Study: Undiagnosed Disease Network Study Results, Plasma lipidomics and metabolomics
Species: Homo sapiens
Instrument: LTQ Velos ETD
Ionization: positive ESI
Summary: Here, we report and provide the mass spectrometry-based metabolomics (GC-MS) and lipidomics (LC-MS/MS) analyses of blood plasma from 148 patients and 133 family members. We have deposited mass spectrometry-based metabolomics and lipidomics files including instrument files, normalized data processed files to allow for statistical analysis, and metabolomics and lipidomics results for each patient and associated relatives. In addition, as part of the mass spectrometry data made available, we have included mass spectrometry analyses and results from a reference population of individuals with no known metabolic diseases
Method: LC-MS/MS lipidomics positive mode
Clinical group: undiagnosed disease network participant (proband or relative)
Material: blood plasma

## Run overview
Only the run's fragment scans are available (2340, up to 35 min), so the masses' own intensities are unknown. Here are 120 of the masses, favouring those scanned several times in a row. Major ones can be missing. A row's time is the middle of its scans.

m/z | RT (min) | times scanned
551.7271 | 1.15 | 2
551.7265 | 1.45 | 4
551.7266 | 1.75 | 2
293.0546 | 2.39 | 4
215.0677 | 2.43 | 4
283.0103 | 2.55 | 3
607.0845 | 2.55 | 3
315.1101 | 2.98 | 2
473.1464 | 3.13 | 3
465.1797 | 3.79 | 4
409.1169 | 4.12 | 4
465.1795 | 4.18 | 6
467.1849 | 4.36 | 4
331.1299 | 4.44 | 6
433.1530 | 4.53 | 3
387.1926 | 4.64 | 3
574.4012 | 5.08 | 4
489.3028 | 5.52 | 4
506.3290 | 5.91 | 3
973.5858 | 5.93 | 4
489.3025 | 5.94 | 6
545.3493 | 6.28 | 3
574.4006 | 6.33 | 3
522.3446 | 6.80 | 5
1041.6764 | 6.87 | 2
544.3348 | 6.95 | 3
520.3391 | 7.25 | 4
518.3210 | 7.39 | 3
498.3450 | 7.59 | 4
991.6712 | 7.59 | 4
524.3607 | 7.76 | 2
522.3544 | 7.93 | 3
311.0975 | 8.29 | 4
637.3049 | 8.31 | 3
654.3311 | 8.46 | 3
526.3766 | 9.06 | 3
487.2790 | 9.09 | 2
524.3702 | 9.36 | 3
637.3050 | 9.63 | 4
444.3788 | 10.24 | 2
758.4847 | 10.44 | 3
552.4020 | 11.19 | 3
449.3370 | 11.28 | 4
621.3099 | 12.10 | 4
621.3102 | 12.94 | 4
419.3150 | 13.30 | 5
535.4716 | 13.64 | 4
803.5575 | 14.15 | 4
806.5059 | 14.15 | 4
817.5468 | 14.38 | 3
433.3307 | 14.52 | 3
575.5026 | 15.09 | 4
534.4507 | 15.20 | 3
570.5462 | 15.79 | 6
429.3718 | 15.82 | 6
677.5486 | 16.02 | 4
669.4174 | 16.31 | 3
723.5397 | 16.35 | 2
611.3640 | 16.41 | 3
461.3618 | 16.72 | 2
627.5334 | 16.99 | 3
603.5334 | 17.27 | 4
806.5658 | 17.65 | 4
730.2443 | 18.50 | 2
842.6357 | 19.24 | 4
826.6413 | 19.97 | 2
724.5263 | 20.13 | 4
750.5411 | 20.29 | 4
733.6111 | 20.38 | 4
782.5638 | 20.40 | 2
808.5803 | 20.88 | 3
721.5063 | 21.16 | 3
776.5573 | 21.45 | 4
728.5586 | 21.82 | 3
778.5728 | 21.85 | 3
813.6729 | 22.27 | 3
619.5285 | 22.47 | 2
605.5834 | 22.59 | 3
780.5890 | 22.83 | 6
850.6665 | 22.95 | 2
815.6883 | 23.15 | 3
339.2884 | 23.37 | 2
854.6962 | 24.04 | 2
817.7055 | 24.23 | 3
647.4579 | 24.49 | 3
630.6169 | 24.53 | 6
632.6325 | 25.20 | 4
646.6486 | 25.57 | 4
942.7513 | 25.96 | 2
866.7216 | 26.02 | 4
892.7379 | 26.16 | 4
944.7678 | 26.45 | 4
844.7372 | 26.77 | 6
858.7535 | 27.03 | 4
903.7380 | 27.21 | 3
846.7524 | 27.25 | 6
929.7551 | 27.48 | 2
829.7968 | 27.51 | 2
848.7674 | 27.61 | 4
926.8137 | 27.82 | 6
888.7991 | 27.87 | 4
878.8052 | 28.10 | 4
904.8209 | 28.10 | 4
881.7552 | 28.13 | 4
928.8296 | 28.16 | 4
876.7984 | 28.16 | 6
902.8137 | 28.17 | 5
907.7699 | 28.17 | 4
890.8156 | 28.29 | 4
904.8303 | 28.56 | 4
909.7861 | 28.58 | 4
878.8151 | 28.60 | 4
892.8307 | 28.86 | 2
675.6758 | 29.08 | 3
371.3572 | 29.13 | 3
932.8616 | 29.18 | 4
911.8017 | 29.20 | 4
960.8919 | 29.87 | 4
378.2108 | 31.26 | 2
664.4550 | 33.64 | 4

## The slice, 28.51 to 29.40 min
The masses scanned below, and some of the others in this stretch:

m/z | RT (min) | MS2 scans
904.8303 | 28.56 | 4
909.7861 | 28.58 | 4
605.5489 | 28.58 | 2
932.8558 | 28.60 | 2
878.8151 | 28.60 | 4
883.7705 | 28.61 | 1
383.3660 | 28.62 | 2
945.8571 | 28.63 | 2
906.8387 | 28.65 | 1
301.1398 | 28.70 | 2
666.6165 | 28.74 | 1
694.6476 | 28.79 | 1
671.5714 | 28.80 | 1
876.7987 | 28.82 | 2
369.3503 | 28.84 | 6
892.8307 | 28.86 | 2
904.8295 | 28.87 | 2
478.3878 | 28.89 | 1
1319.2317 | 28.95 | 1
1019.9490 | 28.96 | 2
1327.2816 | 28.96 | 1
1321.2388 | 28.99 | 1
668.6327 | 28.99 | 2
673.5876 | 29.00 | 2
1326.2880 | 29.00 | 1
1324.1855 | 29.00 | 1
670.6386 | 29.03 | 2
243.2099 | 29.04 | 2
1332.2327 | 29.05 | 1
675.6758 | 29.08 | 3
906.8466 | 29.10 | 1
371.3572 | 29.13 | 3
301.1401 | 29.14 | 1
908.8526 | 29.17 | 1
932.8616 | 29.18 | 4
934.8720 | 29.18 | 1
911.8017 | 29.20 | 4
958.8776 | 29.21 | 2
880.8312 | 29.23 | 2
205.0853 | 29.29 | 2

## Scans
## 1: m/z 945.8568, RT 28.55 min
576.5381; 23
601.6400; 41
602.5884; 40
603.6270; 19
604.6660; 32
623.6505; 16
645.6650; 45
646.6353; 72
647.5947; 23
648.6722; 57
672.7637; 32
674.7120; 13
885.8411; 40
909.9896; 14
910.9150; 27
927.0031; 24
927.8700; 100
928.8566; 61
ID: Best ion formula, uncertain: C59H113N2O6+. This ion alone may not settle the call.

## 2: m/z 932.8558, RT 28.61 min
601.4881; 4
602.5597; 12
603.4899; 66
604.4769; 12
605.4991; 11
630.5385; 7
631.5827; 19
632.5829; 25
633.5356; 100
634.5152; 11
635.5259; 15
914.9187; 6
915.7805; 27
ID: Composition C59H112NO6+; not identified further. The selected precursor is its M+2 isotope peak.

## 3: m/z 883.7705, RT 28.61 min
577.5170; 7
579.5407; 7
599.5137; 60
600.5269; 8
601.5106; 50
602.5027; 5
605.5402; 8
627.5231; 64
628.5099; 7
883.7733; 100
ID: Best ion formula, uncertain: C55H104NaO6+. The call may need more than this one scan. Much of the strong signal is not assigned to this ion.

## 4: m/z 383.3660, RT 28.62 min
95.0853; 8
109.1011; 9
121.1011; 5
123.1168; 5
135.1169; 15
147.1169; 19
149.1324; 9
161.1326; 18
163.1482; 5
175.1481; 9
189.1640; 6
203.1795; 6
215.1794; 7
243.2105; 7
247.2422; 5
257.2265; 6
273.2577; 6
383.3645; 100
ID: Ranked ion formulas (unconfirmed): C28H47+ 0.85. If C28H47+: fragment formulas: 273.2577 C20H33+, 257.2265 C19H29+, 247.2422 C18H31+, 243.2105 C18H27+, 215.1794 C16H23+, 203.1795 C15H23+, 189.1640 C14H21+, 175.1481 C13H19+, 163.1482 C12H19+, 161.1326 C12H17+, 149.1324 C11H17+, 147.1169 C11H15+, 135.1169 C10H15+, 123.1168 C9H15+, 121.1011 C9H13+, 109.1011 C8H13+, 95.0853 C7H11+. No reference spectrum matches.

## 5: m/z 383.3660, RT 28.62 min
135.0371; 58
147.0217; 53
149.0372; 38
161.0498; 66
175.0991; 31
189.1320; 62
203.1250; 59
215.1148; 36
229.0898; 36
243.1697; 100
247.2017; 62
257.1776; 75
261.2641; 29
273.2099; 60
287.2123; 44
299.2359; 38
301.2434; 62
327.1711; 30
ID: Composition C28H47+; not identified further. This scan alone may not settle the call. Much of the strong signal is not assigned to this ion.

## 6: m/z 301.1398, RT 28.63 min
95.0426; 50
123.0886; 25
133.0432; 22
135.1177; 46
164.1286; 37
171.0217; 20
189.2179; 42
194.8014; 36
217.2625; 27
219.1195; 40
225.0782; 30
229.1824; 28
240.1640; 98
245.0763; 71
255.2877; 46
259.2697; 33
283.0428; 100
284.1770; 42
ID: Best ion formula, uncertain: C16H22NaO4+. This scan alone may not settle the call.

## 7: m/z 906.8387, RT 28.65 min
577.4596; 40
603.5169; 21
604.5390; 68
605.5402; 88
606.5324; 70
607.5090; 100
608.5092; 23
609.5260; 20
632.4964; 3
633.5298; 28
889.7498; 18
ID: Best ion formula, uncertain: C57H110NO6+. The selected precursor is its M+2 isotope peak.

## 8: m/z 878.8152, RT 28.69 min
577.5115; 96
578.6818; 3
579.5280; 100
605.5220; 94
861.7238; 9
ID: Composition C55H108NO6+; not identified further. Much of the strong signal is not assigned to this ion.

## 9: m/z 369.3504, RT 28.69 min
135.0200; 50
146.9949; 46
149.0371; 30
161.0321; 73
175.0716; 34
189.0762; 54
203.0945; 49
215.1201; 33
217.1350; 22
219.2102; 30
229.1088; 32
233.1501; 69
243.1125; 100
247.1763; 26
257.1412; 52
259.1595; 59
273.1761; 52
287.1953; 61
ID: Composition C27H45+; not identified further. This scan alone may not settle the call. Much of the strong signal is not assigned to this ion.

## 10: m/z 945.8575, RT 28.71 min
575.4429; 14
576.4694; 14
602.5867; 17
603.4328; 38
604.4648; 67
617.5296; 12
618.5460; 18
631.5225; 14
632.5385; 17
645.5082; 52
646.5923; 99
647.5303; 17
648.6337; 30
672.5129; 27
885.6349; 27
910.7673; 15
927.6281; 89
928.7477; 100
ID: Best ion formula, uncertain: C59H113N2O6+. This ion alone may not settle the call.

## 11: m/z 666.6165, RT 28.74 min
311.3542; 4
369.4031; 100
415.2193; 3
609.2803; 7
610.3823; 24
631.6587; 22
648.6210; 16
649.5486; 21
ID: Best ion formula, uncertain: C45H80NO2+. This scan alone may not settle the call. Much of the strong signal is not assigned to this ion.

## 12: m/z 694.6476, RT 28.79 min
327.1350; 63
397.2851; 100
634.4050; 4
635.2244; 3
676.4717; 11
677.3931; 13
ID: Best ion formula, uncertain: C47H84NO2+. This scan alone may not settle the call. Much of the strong signal is not assigned to this ion.

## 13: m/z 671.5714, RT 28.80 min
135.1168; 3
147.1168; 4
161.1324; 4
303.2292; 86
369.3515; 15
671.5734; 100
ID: Tentative: CE 18:2 (C45H76O2, [M+Na]+). Belongs to cholesteryl ester.
Peak formulas, by exact mass: 161.1324 C12H17+; 303.2292 C18H32NaO2+; 369.3515 C27H45+; 671.5734 C45H76NaO2+ precursor

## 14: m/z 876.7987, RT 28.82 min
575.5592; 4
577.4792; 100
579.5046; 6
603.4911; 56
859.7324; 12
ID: Composition C55H106NO6+; not identified further. This scan alone may not settle the call.

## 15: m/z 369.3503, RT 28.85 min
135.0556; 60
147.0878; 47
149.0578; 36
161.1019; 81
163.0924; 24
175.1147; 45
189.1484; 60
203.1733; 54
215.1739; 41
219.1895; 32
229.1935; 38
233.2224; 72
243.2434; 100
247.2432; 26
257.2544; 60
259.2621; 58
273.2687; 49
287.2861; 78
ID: Composition C27H45+; not identified further. This scan alone may not settle the call. Much of the strong signal is not assigned to this ion.

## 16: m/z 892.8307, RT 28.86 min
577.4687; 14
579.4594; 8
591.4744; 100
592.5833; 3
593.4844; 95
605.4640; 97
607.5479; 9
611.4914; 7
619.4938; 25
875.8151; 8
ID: Best ion formula, uncertain: C56H110NO6+. This scan alone may not settle the call. Much of the strong signal is not assigned to this ion.

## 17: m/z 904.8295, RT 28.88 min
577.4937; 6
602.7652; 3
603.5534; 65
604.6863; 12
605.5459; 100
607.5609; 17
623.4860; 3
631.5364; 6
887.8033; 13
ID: Composition C57H110NO6+; not identified further. This scan alone may not settle the call.

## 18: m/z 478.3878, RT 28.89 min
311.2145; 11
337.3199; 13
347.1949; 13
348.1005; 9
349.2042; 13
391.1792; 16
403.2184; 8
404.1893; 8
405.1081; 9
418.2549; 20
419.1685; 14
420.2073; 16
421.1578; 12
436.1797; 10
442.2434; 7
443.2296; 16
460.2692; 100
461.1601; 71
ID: Best ion formula, uncertain: C29H52NO4+. This scan alone may not settle the call. Much of the strong signal is not assigned to this ion.

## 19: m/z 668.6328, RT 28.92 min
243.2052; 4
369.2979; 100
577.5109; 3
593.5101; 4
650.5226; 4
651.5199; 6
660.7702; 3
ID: Composition C45H82NO2+; not identified further. This scan alone may not settle the call. Much of the strong signal is not assigned to this ion.

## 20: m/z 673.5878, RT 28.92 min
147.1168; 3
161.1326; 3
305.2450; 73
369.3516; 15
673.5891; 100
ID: Likely formula C45H78O2 ([M+Na]+, ion C45H78NaO2+). Class: Steroids and steroid derivatives.
Peak formulas, by exact mass: 161.1326 C12H17+; 305.2450 C18H34NaO2+; 369.3516 C27H45+; 673.5891 C45H78NaO2+ precursor

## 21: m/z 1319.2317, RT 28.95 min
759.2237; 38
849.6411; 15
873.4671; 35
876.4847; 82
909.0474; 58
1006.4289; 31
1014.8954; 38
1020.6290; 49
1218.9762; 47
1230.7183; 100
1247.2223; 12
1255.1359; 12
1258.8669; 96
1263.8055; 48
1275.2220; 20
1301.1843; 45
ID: Best ion formula, uncertain: C90H160NO4+. This ion alone may not settle the call. Much of the strong signal is not assigned to this ion.

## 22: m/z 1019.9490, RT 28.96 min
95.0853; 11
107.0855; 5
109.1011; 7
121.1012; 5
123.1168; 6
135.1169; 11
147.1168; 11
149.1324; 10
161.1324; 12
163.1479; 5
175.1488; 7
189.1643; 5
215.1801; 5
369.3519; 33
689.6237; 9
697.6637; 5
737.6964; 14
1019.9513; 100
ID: Likely formula C72H122O2 ([M+H]+, ion C72H123O2+). This scan alone may not settle the call.
Peak formulas, by exact mass: 95.0853 C7H11+; 107.0855 C8H11+; 109.1011 C8H13+; 121.1012 C9H13+; 123.1168 C9H15+; 135.1169 C10H15+; 147.1168 C11H15+; 149.1324 C11H17+; 161.1324 C12H17+; 163.1479 C12H19+; 175.1488 C13H19+; 189.1643 C14H21+; 215.1801 C16H23+; 369.3519 C27H45+; 689.6237 C48H81O2+; 697.6637 C51H85+; 737.6964 C54H89+; 1019.9513 C72H123O2+ precursor
Structure candidates for C72H122O2 [M+H]+, most likely first: CC(C)CCCC(C)C1CCC2C3CC=C4CC(CCCCCCCCC=CCCCCCCCC(=O)OC5CCC6(C)C(=CCC7C6CCC6(C)C(C(C)CCCC(C)C)CCC76)C5)CCC4(C)C3CCC12C, p=0.25; something else, p=0.75

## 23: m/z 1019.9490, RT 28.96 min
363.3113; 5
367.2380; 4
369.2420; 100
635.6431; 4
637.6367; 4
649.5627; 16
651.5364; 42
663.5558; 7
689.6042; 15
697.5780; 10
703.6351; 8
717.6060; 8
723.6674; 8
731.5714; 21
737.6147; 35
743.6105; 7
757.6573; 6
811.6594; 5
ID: Best ion formula, uncertain: C72H123O2+. This scan alone may not settle the call. Much of the strong signal is not assigned to this ion.

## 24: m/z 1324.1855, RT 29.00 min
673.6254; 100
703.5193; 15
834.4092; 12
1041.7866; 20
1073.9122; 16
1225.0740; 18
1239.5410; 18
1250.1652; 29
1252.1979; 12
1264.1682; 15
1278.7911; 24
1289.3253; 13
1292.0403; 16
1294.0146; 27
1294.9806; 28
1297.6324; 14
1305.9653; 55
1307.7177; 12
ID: Best ion formula, uncertain: C90H156NaO4+. This ion alone may not settle the call.

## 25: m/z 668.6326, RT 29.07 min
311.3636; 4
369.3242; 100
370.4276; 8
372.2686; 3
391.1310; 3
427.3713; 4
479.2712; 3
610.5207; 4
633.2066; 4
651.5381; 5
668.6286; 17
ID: Comes out with scan 20, and the two masses fit one molecule, C45H78O2, as [M+Na]+ there and [M+NH4]+ here. The ion is then C45H82NO2+.

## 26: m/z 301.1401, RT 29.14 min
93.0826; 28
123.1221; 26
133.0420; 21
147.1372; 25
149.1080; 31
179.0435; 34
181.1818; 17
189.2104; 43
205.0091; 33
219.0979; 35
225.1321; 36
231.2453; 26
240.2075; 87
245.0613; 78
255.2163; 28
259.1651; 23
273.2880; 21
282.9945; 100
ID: Best ion formula, uncertain: C16H22NaO4+. This scan alone may not settle the call.

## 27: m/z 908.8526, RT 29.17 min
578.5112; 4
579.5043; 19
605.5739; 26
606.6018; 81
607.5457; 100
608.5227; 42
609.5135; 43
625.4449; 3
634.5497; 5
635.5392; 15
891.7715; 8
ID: Best ion formula, uncertain: C57H112NO6+. The selected precursor is its M+2 isotope peak.

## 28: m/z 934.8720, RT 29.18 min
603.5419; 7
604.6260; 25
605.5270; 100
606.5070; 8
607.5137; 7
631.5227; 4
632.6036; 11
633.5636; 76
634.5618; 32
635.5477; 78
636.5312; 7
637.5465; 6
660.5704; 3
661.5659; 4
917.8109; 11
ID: Best ion formula, uncertain: C59H114NO6+. The selected precursor is its M+2 isotope peak.

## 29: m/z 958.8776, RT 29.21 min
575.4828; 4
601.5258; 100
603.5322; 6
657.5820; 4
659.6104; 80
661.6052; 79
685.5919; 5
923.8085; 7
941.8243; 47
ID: Composition C61H116NO6+; not identified further. This scan alone may not settle the call.

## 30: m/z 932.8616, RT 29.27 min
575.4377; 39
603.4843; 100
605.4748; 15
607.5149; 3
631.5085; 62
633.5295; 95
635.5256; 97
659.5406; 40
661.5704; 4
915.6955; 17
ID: Best ion formula, uncertain: C59H114NO6+. Much of the strong signal is not assigned to this ion.

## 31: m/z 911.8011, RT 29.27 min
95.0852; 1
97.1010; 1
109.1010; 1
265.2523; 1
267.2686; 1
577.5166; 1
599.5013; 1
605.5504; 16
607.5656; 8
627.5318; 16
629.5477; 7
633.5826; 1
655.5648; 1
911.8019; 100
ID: Likely formula C57H108O6 ([M+Na]+, ion C57H108NaO6+). Class: Glycerolipids.
Peak formulas, by exact mass: 95.0852 C7H11+; 265.2523 C18H33O+; 267.2686 C18H35O+; 605.5504 C39H73O4+; 627.5318 C39H72NaO4+; 633.5826 C41H77O4+; 655.5648 C41H76NaO4+; 911.8019 C57H108NaO6+ precursor

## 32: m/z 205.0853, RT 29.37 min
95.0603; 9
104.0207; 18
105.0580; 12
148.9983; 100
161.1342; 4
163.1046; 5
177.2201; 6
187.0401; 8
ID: Best ion formula, uncertain: C12H13O3+. This scan alone may not settle the call. Much of the strong signal is not assigned to this ion.

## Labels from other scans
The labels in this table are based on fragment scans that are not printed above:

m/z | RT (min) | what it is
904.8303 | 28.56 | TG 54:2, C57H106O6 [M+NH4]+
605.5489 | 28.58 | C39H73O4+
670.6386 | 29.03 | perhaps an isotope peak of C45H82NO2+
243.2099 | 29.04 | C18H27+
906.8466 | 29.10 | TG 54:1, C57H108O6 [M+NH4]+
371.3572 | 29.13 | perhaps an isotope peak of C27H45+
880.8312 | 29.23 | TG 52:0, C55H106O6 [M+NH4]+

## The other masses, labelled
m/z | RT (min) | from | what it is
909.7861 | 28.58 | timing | probably [M+Na]+ of the molecule that gives 904.8303 (TG 54:2)
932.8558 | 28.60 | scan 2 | perhaps an isotope peak of C59H112NO6+
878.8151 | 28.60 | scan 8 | probably C55H108NO6+ (the spectrum may be mixed)
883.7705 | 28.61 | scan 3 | tentatively C55H104NaO6+ (the spectrum may be mixed)
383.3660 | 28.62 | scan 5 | probably C28H47+ (the spectrum may be mixed)
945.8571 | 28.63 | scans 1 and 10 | tentatively C59H113N2O6+
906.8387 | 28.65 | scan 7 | perhaps an isotope peak of C57H110NO6+
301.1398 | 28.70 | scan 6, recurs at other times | tentatively C16H22NaO4+ (perhaps background, or a peak's tail)
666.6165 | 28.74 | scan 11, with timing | probably [M+NH4]+ of the molecule that gives 671.5714 (tentatively CE 18:2 or an isomer)
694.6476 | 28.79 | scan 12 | tentatively C47H84NO2+ (the spectrum may be mixed)
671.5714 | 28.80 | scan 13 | tentatively CE 18:2 or an isomer, C45H76O2 [M+Na]+
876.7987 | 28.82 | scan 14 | probably C55H106NO6+
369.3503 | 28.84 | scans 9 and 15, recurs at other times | probably C27H45+ (the spectrum may be mixed) (perhaps background, or a peak's tail)
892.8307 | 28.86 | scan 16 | tentatively C56H110NO6+ (the spectrum may be mixed)
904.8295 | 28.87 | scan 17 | probably C57H110NO6+
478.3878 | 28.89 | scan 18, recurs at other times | tentatively C29H52NO4+ (the spectrum may be mixed) (perhaps background, or a peak's tail)
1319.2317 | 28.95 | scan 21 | tentatively C90H160NO4+ (the spectrum may be mixed)
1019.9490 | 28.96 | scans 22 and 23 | probably C72H122O2 [M+H]+
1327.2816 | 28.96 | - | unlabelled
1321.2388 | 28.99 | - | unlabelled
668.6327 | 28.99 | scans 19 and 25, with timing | probably [M+NH4]+ of the molecule that gives 673.5876 (C45H78O2)
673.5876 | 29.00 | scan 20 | probably C45H78O2 [M+Na]+
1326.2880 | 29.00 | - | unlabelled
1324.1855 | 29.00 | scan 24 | tentatively C90H156NaO4+
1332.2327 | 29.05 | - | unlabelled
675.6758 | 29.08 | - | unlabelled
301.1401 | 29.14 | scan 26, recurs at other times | tentatively C16H22NaO4+ (perhaps background, or a peak's tail)
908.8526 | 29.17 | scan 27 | perhaps an isotope peak of C57H112NO6+
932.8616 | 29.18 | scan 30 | tentatively C59H114NO6+ (the spectrum may be mixed)
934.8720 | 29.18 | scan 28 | perhaps an isotope peak of C59H114NO6+
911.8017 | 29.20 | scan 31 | probably C57H108O6 [M+Na]+
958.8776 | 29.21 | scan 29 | probably C61H116NO6+
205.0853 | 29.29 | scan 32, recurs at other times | tentatively C12H13O3+ (the spectrum may be mixed) (perhaps background, or a peak's tail)

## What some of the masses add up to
- At 28.56 min, 2 masses probably come from one molecule, TG 54:2 (C57H106O6): 904.8303 [M+NH4]+ and 909.7861 [M+Na]+.
- At 28.80 min, 2 masses probably come from one molecule, tentatively CE 18:2 or an isomer (C45H76O2): 671.5714 [M+Na]+ and 666.6165 [M+NH4]+.
- At 29.00 min, 2 masses probably come from one molecule, C45H78O2: 673.5876 [M+Na]+ and 668.6327 [M+NH4]+.